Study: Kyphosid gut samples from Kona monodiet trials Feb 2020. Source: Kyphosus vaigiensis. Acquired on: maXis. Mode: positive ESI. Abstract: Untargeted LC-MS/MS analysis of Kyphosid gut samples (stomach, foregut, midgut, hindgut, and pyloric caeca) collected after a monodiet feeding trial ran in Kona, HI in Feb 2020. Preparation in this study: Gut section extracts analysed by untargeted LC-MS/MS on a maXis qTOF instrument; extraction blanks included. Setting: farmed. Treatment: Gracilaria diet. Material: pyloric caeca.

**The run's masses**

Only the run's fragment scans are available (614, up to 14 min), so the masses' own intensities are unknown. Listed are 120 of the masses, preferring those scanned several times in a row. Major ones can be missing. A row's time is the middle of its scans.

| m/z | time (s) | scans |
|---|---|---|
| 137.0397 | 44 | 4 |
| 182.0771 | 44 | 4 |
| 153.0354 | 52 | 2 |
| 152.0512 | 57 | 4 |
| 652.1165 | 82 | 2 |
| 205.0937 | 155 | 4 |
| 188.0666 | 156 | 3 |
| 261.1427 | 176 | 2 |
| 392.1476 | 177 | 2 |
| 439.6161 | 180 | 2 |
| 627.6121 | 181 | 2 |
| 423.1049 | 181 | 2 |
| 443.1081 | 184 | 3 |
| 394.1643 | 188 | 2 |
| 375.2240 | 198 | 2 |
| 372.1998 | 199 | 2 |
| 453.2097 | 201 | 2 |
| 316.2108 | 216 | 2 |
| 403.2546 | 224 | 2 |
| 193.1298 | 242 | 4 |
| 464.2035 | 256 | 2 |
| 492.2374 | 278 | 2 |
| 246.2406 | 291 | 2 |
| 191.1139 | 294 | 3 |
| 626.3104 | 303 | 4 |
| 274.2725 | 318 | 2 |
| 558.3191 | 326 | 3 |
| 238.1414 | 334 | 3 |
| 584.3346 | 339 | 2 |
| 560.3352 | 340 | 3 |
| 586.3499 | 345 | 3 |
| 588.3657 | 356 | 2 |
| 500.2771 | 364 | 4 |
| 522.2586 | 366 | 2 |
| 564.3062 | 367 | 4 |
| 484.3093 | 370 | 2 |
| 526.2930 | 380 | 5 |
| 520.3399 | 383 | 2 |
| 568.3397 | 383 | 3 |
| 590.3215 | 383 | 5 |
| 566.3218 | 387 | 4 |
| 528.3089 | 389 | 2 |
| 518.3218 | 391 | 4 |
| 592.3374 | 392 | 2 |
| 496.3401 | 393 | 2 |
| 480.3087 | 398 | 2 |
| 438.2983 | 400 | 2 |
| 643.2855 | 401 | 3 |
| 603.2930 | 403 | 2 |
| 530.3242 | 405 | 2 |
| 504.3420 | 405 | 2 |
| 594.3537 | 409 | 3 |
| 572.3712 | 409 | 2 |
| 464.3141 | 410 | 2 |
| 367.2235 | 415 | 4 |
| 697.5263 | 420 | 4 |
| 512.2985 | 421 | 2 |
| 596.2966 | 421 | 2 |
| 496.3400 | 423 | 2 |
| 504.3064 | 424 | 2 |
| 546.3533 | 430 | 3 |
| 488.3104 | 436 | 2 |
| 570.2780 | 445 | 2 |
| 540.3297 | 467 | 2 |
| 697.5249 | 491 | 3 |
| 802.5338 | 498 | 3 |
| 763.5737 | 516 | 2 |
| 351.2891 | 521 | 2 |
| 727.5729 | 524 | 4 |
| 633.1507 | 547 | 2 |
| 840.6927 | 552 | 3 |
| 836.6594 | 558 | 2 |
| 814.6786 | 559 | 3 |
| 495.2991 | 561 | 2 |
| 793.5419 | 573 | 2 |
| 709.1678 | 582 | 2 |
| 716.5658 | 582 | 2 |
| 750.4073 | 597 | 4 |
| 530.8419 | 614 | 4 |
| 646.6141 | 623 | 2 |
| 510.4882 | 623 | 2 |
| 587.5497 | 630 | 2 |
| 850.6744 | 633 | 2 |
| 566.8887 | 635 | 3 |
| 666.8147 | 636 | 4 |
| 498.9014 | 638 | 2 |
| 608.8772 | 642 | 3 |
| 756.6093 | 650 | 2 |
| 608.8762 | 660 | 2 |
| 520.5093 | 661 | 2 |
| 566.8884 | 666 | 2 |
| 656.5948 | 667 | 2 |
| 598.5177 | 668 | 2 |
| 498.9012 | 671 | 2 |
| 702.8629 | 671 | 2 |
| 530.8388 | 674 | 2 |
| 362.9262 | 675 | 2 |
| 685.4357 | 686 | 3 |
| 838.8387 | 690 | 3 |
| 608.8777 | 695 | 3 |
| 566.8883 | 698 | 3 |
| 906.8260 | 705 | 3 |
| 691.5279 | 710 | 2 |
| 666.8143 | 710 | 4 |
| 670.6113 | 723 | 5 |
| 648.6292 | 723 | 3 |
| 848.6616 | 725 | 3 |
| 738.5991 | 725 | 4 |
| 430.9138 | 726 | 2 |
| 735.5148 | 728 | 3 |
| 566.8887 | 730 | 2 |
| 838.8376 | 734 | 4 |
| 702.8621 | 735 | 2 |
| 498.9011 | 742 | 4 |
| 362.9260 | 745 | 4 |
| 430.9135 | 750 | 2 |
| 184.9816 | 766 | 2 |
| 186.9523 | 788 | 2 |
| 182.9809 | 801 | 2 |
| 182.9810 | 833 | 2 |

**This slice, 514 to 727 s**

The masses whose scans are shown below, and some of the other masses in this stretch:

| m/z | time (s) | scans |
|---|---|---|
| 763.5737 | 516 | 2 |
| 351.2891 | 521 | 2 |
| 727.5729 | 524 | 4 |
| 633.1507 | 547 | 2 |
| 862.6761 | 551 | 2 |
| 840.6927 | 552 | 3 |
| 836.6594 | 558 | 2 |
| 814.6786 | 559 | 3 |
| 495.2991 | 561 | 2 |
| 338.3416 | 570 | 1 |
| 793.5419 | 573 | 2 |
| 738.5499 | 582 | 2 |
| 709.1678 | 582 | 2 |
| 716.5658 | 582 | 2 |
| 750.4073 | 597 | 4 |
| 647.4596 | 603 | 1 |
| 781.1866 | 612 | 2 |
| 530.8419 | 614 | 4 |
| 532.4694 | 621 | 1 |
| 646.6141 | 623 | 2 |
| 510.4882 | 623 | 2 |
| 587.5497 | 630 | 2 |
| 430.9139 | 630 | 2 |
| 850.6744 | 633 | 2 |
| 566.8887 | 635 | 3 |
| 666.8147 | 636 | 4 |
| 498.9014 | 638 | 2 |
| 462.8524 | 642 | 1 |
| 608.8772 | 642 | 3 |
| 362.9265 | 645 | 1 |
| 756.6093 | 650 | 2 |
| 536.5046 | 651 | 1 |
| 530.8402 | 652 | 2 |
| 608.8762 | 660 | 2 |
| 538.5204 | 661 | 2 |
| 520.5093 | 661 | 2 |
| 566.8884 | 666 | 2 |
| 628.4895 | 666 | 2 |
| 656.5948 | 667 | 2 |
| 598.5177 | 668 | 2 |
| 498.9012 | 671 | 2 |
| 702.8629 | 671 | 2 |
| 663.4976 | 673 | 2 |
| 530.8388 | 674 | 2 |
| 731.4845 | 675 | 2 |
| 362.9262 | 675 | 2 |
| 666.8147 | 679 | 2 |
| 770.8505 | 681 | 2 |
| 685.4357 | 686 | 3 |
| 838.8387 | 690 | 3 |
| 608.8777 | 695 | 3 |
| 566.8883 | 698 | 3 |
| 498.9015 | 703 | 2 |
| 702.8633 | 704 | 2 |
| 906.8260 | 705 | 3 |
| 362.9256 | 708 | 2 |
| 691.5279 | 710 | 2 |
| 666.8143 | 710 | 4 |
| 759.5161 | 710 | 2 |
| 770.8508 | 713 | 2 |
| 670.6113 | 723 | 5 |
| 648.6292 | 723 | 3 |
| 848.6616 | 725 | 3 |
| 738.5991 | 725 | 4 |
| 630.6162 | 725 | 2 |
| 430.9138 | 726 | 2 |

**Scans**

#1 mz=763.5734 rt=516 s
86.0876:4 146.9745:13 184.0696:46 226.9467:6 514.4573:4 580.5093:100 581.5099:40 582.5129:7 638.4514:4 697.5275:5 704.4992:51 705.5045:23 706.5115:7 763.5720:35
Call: Ion C42H81N2NaO6P+, likely [M+Na]+ of C42H81N2O6P; structure open. Estimated probability 0.90.
Annotated peaks: 514.4573 = C32H61NNaO2+; 580.5093 = C39H66NO2+; 704.4992 = C39H72NNaO6P+ (C3H9N lost); 763.5720 = C42H81N2NaO6P+ (precursor)

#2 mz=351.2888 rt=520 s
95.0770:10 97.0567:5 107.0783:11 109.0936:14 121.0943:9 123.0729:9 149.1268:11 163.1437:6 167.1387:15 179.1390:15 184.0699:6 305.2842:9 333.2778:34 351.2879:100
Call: Ion C22H39O3+, likely [M+H]+ of C22H38O3; structure open.

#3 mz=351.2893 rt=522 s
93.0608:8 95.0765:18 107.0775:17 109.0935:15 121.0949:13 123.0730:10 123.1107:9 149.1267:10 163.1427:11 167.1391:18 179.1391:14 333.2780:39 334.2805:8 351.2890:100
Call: Ion C22H39O3+, likely [M+H]+ of C22H38O3; structure open.

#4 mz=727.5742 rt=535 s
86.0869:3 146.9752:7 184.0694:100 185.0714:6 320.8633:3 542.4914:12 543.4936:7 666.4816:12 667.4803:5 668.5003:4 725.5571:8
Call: Ranked ion formulas (unconfirmed): C41H80N2O6P+, score 0.31. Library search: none.

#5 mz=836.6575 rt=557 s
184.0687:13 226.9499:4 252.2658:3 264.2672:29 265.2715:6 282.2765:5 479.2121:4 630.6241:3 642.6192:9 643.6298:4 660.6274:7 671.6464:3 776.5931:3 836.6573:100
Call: [M+Na]+ of HexCer 41:1;O3, C47H91NO9. This ion alone may not settle the call. Estimated probability 0.92.
Annotated peaks: 264.2672 = C16H35NNa+; 642.6192 = C43H80NO2+; 660.6274 = C41H83NNaO3+ (C6H8O6 lost); 836.6573 = C47H91NNaO9+ (precursor)

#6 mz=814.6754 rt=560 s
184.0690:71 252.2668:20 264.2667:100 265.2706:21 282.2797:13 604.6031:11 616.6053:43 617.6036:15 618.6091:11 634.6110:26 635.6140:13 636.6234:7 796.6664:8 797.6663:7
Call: Appears at about the same time as scan 5, and the two masses fit one molecule, C47H91NO9, as [M+Na]+ there and [M+H]+ here. So this ion is probably C47H92NO9+.

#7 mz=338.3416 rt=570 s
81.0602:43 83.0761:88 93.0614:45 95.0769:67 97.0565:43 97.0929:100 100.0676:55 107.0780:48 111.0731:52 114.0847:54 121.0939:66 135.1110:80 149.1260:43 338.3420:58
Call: Composition C22H44NO+; not identified further. This scan alone may not settle the call. Much of the strong signal is not assigned to this ion.

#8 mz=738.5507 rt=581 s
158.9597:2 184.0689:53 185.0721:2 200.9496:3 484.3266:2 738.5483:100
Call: Best ion formula, uncertain: C40H77NNaO9+. This scan alone may not settle the call.

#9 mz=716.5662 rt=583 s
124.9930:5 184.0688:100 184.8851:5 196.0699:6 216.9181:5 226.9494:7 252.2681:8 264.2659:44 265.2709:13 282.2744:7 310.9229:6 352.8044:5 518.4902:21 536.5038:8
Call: Composition C40H78NO9+; not identified further. This scan alone may not settle the call. Much of the strong signal is not assigned to this ion.

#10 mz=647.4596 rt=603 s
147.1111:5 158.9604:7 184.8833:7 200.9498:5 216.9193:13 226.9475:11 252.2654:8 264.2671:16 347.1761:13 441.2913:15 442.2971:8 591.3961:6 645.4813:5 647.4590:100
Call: Best ion formula, uncertain: C42H64O3P+.

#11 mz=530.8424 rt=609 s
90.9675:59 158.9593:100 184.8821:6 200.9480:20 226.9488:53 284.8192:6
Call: Reads as inorganic or metal-containing ion. Estimated probability 0.65.

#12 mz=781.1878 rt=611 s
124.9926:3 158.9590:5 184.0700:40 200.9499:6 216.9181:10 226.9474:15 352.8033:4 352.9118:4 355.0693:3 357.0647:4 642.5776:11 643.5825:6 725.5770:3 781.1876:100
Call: Reads as siloxane background ion. This scan alone may not settle the call. Estimated probability 0.93.

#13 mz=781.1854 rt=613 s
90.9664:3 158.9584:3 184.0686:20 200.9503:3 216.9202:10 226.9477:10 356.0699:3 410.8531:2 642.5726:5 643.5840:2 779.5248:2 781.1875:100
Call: Reads as siloxane background ion. This scan alone may not settle the call. Estimated probability 0.93.

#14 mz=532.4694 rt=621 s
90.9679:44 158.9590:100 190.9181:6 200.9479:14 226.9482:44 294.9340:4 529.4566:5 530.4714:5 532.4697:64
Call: Composition C32H63NNaO3+; not identified further. This ion alone may not settle the call. Much of the strong signal is not assigned to this ion.

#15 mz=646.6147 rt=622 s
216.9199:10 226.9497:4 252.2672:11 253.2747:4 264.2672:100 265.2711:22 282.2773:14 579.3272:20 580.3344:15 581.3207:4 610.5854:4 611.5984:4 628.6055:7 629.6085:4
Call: [M+H]+ of Cer 18:1;O2/24:2, C42H79NO3 (rule-based lipid annotation).
Annotated peaks: 628.6055 = C42H78NO2+ (H2O lost)

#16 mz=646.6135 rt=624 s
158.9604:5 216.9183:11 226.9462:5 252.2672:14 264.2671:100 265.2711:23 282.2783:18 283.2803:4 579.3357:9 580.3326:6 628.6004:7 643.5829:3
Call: Fragments are those of a ceramide. Mass fits Cer 18:1;O2/24:2, C42H79NO3, as [M+H]+.
Annotated peaks: 282.2783 = C18H36NO+; 628.6004 = C42H78NO2+ (H2O lost)

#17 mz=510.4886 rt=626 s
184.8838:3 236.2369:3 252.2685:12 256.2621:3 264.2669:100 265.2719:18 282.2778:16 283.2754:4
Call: ceramide; Cer 18:1;O2/14:0; C32H63NO3; [M+H]+.
Annotated peaks: 252.2685 = C17H34N+

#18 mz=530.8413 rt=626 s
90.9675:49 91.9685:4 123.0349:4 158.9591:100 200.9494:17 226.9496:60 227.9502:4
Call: Reads as inorganic or metal-containing ion. Estimated probability 0.65.

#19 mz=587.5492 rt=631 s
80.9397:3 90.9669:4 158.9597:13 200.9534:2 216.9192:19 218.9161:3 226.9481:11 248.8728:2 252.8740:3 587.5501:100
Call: Reads as inorganic or metal-containing ion. Estimated probability 0.80.

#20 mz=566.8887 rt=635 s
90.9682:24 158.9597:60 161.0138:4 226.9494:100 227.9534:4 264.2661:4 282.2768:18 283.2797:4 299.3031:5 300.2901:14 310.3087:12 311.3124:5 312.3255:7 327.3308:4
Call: Reads as salt cluster ion. Estimated probability 0.86.

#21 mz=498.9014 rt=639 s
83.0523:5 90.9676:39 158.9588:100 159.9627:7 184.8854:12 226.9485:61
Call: Reads as salt cluster ion. Estimated probability 0.80.

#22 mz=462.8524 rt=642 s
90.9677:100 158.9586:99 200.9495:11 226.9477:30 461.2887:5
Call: Reads as inorganic or metal-containing ion. Estimated probability 0.65.

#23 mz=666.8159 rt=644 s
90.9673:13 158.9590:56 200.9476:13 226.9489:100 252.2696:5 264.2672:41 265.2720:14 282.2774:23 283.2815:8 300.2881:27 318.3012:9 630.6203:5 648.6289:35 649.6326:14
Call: Reads as inorganic or metal-containing ion. Estimated probability 0.80.

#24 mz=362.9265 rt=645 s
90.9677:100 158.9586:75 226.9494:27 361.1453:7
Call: Reads as salt cluster ion. Estimated probability 0.65.

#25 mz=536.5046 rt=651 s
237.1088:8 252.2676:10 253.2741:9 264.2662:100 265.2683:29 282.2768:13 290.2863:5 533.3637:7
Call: Composition C34H66NO3+; not identified further. This scan alone may not settle the call.

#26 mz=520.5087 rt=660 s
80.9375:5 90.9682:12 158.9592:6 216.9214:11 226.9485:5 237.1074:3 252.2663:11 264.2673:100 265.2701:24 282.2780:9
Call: The fragments point to ceramide: Cer 18:1;O2/16:0, C34H67NO3, [M+H-H2O]+.
Annotated peaks: 282.2780 = C18H36NO+

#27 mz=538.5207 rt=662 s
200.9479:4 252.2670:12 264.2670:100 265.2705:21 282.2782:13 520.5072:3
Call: Elutes with scan 26, and the two masses fit one molecule, C34H67NO3, as [M+H-H2O]+ there and [M+H]+ here. Cer 18:1;O2/16:0, C34H67NO3, [M+H]+; ceramide by its class-specific fragments.
Annotated peaks: 282.2782 = C18H36NO+

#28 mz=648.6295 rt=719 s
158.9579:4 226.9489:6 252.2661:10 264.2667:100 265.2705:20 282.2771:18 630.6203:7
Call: The fragments point to ceramide: Cer 18:1;O2/24:1, C42H81NO3, [M+H]+.
Annotated peaks: 630.6203 = C42H80NO2+ (H2O lost)

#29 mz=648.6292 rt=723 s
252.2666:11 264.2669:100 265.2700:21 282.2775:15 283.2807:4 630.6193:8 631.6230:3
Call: Fragments are those of a ceramide. Mass fits Cer 18:1;O2/24:1, C42H81NO3, as [M+H]+. Double-bond positions are not determined.
Annotated peaks: 630.6193 = C42H80NO2+ (H2O lost)

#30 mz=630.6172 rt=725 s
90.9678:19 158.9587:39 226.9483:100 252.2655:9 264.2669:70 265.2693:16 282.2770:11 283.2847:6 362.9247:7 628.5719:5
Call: Appears at about the same time as scan 28, and together they fit one molecule, C42H81NO3, as [M+H]+ there and [M+H-H2O]+ here. ceramide; Cer 18:1;O2/24:1; C42H81NO3; [M+H-H2O]+. Double-bond positions are not determined.

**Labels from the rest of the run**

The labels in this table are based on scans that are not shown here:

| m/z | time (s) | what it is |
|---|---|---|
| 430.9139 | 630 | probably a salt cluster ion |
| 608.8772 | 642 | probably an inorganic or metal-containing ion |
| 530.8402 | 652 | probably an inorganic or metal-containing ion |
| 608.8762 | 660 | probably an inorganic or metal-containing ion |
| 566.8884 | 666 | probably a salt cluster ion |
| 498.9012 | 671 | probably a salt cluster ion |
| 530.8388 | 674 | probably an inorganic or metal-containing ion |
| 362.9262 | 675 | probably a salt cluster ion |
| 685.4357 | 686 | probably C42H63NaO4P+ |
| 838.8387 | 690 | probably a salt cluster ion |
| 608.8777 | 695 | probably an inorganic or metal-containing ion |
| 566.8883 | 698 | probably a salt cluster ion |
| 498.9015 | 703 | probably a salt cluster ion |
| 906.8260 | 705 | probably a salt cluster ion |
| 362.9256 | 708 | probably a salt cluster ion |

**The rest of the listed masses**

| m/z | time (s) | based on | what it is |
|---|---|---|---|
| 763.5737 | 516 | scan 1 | probably C42H81N2O6P [M+Na]+ |
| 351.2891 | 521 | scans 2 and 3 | probably C22H38O3 [M+H]+ |
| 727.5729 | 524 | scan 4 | no label |
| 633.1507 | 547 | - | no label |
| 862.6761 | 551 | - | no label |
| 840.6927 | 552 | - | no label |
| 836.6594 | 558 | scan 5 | likely HexCer 41:1;O3, C47H91NO9 [M+Na]+ |
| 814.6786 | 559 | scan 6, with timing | probably [M+H]+ of the molecule that gives 836.6594 (likely HexCer 41:1;O3) |
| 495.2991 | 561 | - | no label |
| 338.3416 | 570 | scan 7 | probably C22H44NO+ (the spectrum may be mixed) |
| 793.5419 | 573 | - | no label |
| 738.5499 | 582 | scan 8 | tentatively C40H77NNaO9+ |
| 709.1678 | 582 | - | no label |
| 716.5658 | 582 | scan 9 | probably C40H78NO9+ (the spectrum may be mixed) |
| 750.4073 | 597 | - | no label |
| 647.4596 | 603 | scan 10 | tentatively C42H64O3P+ |
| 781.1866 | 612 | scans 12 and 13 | probably a siloxane background ion |
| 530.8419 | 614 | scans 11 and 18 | probably an inorganic or metal-containing ion |
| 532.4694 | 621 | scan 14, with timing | probably [M+Na]+ of the molecule that gives 510.4882 (Cer 18:1;O2/14:0) |
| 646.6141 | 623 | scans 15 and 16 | Cer 18:1;O2/24:2, C42H79NO3 [M+H]+ |
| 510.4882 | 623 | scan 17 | Cer 18:1;O2/14:0, C32H63NO3 [M+H]+ |
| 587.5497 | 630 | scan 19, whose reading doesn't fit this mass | no label |
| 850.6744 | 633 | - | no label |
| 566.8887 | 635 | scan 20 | probably a salt cluster ion |
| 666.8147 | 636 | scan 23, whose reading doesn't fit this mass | no label |
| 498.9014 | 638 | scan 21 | probably a salt cluster ion |
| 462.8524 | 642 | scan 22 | probably an inorganic or metal-containing ion |
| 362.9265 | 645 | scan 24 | probably a salt cluster ion |
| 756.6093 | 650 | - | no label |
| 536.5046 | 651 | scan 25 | probably C34H66NO3+ |
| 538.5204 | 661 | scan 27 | Cer 18:1;O2/16:0, C34H67NO3 [M+H]+ |
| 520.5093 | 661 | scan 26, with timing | probably [M+H-H2O]+ of the molecule that gives 538.5204 (Cer 18:1;O2/16:0) |
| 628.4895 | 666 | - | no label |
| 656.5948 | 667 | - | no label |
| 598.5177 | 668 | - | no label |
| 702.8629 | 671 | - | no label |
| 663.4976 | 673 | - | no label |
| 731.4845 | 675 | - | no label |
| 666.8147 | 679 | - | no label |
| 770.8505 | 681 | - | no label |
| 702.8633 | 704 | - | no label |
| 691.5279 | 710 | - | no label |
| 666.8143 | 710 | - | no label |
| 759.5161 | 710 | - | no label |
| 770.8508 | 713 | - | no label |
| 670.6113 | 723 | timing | probably [M+Na]+ of the molecule that gives 648.6292 (Cer 18:1;O2/24:1) |
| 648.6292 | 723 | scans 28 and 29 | Cer 18:1;O2/24:1, C42H81NO3 [M+H]+ |
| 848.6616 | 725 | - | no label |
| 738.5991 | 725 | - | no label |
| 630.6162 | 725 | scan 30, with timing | probably [M+H-H2O]+ of the molecule that gives 648.6292 (Cer 18:1;O2/24:1) |
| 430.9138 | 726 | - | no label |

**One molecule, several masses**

- At 558 s, 2 masses probably come from one molecule, likely HexCer 41:1;O3 (C47H91NO9): 836.6594 [M+Na]+ and 814.6786 [M+H]+.
- At 623 s, 2 masses probably come from one molecule, Cer 18:1;O2/14:0 (C32H63NO3): 510.4882 [M+H]+ and 532.4694 [M+Na]+.
- At 661 s, 2 masses probably come from one molecule, Cer 18:1;O2/16:0 (C34H67NO3): 538.5204 [M+H]+ and 520.5093 [M+H-H2O]+.
- At 723 s, 3 masses probably come from one molecule, Cer 18:1;O2/24:1 (C42H81NO3): 648.6292 [M+H]+, 670.6113 [M+Na]+ and 630.6162 [M+H-H2O]+.